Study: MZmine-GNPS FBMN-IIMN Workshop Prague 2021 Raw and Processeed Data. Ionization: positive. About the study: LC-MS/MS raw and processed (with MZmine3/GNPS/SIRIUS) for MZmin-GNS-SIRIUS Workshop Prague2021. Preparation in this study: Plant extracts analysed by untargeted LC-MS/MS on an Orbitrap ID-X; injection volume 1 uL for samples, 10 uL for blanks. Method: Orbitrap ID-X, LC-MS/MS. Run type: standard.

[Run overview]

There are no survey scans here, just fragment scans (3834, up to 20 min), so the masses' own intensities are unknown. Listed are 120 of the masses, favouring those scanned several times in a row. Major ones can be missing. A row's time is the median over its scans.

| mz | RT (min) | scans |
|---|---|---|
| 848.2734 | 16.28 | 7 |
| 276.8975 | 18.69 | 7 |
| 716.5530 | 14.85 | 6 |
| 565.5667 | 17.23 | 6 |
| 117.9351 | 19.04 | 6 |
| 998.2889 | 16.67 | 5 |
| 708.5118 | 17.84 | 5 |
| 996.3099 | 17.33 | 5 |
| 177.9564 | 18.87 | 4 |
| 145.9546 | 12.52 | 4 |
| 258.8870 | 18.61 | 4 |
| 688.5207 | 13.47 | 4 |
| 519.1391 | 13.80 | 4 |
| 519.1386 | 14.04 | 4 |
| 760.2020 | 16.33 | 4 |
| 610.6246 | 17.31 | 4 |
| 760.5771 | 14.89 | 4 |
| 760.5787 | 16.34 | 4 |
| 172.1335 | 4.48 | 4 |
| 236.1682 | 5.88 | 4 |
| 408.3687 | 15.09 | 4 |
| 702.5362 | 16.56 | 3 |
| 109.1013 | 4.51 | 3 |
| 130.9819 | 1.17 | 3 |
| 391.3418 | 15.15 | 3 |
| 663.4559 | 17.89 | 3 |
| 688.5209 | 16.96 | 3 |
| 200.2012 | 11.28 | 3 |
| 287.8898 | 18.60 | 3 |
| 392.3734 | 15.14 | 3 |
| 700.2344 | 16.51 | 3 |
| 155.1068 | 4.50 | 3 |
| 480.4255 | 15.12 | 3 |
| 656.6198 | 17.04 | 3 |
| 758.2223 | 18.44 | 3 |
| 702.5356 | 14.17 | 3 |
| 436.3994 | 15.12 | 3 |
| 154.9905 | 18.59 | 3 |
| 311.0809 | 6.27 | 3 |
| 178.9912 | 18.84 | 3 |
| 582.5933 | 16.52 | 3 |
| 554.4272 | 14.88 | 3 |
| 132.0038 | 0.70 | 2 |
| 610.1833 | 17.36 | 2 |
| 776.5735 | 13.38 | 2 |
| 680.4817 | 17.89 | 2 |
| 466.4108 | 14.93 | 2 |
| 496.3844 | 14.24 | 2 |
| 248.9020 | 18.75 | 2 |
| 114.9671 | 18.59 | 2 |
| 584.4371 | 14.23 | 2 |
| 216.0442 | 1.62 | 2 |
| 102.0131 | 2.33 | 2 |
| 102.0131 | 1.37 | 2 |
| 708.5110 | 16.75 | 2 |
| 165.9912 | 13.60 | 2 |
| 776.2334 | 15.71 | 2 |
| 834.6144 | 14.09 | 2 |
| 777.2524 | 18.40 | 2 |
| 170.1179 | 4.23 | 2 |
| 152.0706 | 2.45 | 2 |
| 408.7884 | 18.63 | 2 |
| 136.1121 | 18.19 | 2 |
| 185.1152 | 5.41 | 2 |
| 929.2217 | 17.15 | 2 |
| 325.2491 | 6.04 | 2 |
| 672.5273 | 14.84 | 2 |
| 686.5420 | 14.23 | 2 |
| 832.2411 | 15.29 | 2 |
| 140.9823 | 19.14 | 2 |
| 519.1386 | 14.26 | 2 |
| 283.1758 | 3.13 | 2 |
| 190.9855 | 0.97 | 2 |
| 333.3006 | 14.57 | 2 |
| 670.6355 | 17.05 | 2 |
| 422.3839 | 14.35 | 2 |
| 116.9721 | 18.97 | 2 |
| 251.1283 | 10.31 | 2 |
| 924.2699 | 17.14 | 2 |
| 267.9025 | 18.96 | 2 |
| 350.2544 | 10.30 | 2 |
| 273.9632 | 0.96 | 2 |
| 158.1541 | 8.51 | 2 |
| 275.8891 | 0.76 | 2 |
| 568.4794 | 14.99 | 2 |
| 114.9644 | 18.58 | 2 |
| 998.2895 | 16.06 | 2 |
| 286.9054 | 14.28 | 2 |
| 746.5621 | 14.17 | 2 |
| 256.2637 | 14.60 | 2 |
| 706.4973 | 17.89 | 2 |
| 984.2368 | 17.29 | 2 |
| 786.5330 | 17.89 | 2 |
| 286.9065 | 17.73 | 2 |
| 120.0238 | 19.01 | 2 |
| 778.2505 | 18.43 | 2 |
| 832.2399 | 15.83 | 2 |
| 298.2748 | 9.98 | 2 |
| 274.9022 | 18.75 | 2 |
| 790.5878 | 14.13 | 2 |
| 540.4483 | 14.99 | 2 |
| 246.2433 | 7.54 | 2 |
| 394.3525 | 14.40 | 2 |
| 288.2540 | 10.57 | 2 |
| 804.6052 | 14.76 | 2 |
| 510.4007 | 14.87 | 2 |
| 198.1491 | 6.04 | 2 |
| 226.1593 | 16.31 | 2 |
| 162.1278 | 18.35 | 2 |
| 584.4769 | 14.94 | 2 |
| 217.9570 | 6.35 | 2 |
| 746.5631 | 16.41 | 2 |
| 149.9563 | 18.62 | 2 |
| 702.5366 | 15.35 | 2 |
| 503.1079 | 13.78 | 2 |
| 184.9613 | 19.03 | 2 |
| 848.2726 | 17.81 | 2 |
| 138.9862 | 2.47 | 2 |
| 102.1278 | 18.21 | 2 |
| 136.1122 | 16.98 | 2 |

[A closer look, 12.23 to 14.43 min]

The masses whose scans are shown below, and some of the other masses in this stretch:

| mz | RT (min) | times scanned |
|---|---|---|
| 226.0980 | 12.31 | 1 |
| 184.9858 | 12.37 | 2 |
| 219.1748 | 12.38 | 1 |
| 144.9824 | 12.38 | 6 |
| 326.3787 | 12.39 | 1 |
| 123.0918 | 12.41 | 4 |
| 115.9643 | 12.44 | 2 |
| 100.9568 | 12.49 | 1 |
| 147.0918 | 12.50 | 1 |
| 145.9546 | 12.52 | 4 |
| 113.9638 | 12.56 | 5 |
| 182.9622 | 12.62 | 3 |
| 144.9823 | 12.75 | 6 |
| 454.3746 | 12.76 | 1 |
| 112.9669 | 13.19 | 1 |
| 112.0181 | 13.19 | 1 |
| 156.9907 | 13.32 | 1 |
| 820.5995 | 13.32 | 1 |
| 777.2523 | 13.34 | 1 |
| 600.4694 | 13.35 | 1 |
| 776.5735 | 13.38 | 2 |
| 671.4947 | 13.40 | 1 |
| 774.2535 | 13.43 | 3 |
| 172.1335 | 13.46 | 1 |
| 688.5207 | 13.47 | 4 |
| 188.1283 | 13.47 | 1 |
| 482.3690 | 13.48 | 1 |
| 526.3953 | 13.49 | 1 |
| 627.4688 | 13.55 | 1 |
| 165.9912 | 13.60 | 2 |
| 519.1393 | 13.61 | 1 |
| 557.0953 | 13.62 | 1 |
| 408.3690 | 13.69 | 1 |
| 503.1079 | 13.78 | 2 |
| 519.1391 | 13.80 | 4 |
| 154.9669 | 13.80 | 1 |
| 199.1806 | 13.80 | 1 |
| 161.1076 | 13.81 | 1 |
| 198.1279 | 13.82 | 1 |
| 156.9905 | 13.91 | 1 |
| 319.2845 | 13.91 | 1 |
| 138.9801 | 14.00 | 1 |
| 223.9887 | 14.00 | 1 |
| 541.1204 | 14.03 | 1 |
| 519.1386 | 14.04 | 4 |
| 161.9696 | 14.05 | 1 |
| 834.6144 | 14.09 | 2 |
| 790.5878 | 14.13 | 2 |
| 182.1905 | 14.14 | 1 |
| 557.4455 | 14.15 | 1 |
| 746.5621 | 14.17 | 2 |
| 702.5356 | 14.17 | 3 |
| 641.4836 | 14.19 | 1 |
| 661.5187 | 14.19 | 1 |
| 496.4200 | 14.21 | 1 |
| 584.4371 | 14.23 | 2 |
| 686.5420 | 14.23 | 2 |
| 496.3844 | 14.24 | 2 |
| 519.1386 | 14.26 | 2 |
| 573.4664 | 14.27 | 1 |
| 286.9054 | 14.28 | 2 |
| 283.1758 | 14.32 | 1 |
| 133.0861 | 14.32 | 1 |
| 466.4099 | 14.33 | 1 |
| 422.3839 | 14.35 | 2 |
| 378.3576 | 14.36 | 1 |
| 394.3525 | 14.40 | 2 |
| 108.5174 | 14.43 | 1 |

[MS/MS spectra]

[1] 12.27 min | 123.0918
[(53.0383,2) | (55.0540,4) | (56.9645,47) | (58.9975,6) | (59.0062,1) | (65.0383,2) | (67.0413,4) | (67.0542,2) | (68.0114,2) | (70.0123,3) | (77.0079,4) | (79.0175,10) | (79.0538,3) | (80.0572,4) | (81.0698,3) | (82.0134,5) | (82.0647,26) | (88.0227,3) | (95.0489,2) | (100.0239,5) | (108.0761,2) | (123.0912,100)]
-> Unassigned.

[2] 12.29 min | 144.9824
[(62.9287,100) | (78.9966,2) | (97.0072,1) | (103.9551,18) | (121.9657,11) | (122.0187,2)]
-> Reads as inorganic or metal-containing ion. Confidence 0.80.

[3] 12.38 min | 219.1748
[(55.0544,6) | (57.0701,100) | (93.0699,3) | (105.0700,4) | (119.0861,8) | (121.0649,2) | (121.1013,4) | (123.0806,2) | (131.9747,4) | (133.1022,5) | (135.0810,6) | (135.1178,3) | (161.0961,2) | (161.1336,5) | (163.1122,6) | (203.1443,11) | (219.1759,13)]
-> [M+H-H2O]+ of C15H24O2; best candidate, uncertain: 3,5-Di-tert-butyl-4-hydroxybenzyl alcohol, CC(C)(C)c1cc(CO)cc(C(C)(C)C)c1O. Confidence 0.51.
Assigned peaks:
219.1759 C15H23O+ precursor
163.1122 C11H15O+ (C4H8 lost)
135.0810 C9H11O+ (C6H12 lost)
121.1013 C9H13+ (C6H10O lost)
119.0861 C9H11+
57.0701 C4H9+
55.0544 C4H7+
Chance of each structure:
3,5-Di-tert-butyl-4-hydroxybenzyl alcohol, CC(C)(C)c1cc(CO)cc(C(C)(C)C)c1O as [M+H-H2O]+ 51%
C=C1C=C(C(C)(C)C)C(=O)C(C(C)(C)C)=C1 as [M+H]+ 5%
other 44%

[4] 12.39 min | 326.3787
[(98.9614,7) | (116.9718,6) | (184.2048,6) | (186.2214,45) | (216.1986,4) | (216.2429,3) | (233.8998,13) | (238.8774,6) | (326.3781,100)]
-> [M]+ of C22H48N; a weak lead is Didecyl-dimethylammonium, CCCCCCCCCC[N+](C)(C)CCCCCCCCCC or something close to it. Confidence 0.63. Likely class: Organonitrogen compounds.
Assigned peaks:
326.3781 C22H48N+ precursor
186.2214 C12H28N+
184.2048 C12H26N+

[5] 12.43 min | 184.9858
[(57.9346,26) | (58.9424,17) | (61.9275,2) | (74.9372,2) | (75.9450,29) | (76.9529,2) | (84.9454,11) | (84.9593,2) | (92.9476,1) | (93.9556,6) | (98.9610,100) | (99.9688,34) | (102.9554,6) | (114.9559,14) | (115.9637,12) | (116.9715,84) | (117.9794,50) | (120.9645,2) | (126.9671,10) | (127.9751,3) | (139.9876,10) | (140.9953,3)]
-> Reads as inorganic or metal-containing ion. Confidence 0.80.

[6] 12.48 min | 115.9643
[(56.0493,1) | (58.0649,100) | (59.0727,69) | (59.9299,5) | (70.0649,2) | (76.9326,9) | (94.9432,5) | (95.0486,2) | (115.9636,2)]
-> Likely nickel adduct ion: NiC2H4NO+. This scan alone may not settle the call. Confidence 0.85.

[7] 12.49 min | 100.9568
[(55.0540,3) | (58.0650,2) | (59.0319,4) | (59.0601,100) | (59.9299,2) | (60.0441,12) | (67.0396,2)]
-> Unassigned.

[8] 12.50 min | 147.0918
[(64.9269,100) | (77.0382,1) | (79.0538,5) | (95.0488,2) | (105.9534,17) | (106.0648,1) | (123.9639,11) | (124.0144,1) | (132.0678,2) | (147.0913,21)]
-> Best ion formula, uncertain: C9H11N2+. The call may need more than this one scan. Much of the strong signal is not assigned to this ion.

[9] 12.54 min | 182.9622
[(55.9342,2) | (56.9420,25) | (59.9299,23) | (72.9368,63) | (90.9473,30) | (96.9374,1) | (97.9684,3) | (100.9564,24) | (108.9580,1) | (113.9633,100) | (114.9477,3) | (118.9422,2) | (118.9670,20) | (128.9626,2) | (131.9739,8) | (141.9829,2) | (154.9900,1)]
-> Reads as inorganic or metal-containing ion. Confidence 0.80.

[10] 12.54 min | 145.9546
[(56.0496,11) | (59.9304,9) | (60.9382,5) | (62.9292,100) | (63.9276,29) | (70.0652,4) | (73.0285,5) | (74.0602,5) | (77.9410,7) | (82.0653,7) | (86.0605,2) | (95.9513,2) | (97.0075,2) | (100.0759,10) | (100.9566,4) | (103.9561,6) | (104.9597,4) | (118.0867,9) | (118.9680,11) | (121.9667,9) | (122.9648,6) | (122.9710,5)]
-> Reads as inorganic or metal-containing ion. Confidence 0.80.

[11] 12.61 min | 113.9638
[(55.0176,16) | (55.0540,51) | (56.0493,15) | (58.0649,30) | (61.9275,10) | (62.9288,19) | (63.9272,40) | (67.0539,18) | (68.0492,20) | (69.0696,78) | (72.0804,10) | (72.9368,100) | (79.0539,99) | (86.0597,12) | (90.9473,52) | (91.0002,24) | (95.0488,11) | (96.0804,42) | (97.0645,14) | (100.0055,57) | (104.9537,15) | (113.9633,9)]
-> No annotation.

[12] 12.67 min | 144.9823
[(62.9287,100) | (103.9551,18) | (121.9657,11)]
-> Reads as inorganic or metal-containing ion. Confidence 0.80.

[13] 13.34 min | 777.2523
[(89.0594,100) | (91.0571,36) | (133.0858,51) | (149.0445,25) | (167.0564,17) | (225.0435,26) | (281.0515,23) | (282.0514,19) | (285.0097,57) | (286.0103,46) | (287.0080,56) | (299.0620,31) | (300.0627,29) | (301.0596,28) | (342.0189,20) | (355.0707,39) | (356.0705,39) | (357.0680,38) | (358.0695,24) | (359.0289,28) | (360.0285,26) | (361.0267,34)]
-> No annotation.

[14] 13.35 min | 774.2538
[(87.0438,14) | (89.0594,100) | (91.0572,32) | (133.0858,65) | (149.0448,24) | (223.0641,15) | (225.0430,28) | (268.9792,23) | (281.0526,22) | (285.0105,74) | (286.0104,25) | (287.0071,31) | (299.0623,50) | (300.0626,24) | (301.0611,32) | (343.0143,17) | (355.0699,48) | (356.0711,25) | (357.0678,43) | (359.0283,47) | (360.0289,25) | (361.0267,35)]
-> No annotation.

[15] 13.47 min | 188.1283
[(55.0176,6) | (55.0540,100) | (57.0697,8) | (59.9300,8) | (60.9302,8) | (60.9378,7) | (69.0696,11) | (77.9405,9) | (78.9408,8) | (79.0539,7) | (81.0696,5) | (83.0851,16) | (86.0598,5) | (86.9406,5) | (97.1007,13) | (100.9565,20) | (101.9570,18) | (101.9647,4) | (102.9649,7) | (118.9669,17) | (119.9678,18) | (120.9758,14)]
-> Best ion formula, uncertain: C9H18NO3+. The call may need more than this one scan. Confidence 0.66.
Assigned peaks:
97.1007 C7H13+ (C2H5NO3 lost)
86.0598 C4H8NO+
83.0851 C6H11+
81.0696 C6H9+
79.0539 C6H7+
69.0696 C5H9+
57.0697 C4H9+
55.0540 C4H7+
55.0176 C3H3O+

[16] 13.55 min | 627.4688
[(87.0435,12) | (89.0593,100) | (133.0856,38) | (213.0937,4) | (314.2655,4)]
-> Best ion formula, uncertain: C32H67O11+. Confidence 0.72. Likely class: Organooxygen compounds.
Assigned peaks:
133.0856 C6H13O3+
89.0593 C4H9O2+
87.0435 C4H7O2+

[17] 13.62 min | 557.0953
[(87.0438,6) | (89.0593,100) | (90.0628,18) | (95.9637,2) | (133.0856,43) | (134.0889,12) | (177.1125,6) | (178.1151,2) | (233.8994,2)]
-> No annotation.

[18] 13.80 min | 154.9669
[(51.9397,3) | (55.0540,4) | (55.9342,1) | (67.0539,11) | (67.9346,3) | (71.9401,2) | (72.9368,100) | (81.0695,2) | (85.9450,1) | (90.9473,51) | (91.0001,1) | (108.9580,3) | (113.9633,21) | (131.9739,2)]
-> Reads as inorganic or metal-containing ion. Confidence 0.80.

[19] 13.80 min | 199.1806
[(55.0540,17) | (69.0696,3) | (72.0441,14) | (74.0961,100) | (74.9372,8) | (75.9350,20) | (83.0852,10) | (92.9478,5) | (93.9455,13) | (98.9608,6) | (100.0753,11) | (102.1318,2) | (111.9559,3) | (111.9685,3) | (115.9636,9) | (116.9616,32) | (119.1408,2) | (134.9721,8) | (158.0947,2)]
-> Best ion formula, uncertain: C11H23N2O+. The call may need more than this one scan. Confidence 0.83.
Assigned peaks:
100.0753 C5H10NO+ (C6H13N lost)
83.0852 C6H11+
74.0961 C4H12N+
72.0441 C3H6NO+
55.0540 C4H7+
Chance of each structure for C11H22N2O [M+H]+:
3-cyclohexyl-1,1-diethylurea, CCN(CC)C(=O)NC1CCCCC1 14%
other 86%

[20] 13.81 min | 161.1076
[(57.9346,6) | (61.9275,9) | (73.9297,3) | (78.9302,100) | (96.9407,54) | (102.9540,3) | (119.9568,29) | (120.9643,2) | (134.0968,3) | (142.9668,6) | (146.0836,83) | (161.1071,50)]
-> Likely formula C10H12N2 ([M+H]+, ion C10H13N2+). Much of the strong signal is not assigned to this ion.

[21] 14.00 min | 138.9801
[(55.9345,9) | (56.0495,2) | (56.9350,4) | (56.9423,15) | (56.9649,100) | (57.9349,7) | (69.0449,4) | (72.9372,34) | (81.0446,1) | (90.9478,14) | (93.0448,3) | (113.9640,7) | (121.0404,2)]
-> Reads as inorganic or metal-containing ion. Confidence 0.80.

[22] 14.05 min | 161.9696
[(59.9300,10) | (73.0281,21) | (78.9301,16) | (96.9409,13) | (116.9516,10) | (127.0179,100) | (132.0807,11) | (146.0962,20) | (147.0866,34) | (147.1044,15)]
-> No annotation.

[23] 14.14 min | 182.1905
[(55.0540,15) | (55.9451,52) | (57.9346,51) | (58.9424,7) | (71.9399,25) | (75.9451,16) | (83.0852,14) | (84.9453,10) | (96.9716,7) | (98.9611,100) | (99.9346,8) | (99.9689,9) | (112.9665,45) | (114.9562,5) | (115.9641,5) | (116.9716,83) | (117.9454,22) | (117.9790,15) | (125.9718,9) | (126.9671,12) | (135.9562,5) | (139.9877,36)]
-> Unknown.

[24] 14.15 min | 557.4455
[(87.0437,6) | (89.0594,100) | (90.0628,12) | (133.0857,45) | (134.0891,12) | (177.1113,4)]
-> Formula candidates: C32H61O7+, score 0.08.

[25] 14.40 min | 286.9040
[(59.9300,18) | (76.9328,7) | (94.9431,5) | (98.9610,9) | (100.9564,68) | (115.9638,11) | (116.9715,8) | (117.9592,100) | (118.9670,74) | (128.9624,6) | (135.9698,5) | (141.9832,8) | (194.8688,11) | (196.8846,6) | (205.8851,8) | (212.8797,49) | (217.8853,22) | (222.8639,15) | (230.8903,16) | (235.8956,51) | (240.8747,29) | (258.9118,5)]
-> Reads as inorganic or metal-containing ion. Confidence 0.80.

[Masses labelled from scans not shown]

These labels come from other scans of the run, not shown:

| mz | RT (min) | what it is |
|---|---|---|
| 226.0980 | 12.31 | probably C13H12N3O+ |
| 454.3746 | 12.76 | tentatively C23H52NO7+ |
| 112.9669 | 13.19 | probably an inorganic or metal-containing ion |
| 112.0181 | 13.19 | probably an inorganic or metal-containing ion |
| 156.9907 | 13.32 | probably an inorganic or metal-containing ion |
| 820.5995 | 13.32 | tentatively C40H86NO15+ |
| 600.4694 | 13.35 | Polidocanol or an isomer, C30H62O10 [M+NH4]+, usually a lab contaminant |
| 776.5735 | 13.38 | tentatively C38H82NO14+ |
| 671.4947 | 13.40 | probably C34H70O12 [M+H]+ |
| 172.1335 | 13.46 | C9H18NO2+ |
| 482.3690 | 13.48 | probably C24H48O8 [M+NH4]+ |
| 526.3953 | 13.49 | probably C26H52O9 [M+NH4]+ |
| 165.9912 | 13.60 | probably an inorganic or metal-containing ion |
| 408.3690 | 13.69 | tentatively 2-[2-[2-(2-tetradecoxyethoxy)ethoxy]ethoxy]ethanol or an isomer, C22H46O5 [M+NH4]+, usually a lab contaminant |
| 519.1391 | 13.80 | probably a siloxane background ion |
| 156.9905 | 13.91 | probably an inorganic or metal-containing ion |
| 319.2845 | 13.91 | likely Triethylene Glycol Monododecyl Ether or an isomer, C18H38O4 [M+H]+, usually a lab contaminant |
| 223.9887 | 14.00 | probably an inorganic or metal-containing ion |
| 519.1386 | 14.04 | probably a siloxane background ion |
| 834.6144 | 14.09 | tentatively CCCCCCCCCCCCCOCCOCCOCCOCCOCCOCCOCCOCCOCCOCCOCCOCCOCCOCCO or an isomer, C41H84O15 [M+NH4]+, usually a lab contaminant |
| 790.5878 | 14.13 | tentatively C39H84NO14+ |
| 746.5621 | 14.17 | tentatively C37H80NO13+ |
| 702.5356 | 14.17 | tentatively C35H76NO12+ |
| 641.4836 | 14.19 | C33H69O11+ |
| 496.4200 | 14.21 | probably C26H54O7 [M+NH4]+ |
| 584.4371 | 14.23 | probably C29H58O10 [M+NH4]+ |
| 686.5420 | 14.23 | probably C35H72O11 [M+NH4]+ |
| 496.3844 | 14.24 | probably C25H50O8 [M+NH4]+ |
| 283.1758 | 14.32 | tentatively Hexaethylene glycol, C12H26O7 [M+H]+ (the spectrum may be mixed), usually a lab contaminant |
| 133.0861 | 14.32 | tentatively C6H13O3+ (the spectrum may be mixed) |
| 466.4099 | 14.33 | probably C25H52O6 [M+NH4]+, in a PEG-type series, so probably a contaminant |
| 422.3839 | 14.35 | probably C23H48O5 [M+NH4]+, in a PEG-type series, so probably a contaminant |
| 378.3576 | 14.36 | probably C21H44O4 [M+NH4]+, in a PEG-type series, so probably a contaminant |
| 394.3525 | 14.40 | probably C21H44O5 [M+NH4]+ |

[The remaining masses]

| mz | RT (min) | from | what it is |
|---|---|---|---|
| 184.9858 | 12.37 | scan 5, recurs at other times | probably an inorganic or metal-containing ion (perhaps background, or a peak's tail) |
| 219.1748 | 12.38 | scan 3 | tentatively 3,5-Di-tert-butyl-4-hydroxybenzyl alcohol, C15H24O2 [M+H-H2O]+, usually a lab contaminant |
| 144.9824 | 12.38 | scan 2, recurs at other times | probably an inorganic or metal-containing ion (perhaps background, or a peak's tail) |
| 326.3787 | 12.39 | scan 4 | tentatively Didecyl-dimethylammonium or an isomer, C22H48N [M]+, usually a lab contaminant |
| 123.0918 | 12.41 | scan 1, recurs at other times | unassigned (perhaps background, or a peak's tail) |
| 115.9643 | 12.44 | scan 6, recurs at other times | probably a nickel adduct ion (perhaps background, or a peak's tail) |
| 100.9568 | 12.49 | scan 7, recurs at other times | unassigned (perhaps background, or a peak's tail) |
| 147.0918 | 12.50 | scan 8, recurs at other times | tentatively C9H11N2+ (the spectrum may be mixed) (perhaps background, or a peak's tail) |
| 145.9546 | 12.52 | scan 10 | probably an inorganic or metal-containing ion |
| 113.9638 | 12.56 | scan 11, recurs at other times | unassigned (perhaps background, or a peak's tail) |
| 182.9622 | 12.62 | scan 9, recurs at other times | probably an inorganic or metal-containing ion (perhaps background, or a peak's tail) |
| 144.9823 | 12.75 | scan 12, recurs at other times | probably an inorganic or metal-containing ion (perhaps background, or a peak's tail) |
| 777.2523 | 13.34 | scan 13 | unassigned |
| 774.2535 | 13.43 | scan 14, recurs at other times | unassigned (perhaps background, or a peak's tail) |
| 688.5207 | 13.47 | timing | probably [M+NH4]+ of the molecule that gives 671.4947 (C34H70O12) |
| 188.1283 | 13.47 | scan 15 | tentatively C9H18NO3+ |
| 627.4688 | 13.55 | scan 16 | tentatively C32H67O11+ |
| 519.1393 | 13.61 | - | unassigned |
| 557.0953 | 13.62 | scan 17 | unassigned |
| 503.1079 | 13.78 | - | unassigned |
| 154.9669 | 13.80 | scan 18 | probably an inorganic or metal-containing ion |
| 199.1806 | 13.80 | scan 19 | tentatively C11H23N2O+ |
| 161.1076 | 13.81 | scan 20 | probably C10H12N2 [M+H]+ (the spectrum may be mixed) |
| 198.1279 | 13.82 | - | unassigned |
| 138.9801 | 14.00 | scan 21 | probably an inorganic or metal-containing ion |
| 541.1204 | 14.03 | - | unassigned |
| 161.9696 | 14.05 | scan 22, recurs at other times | unassigned (perhaps background, or a peak's tail) |
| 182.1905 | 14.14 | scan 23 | unassigned |
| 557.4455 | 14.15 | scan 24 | unassigned |
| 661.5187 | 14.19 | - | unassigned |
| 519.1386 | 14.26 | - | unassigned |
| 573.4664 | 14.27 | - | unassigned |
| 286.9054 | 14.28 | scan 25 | probably an inorganic or metal-containing ion |
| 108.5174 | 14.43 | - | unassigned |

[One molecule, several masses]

- At 13.40 min, 2 masses probably come from one molecule, C34H70O12: 671.4947 [M+H]+ and 688.5207 [M+NH4]+.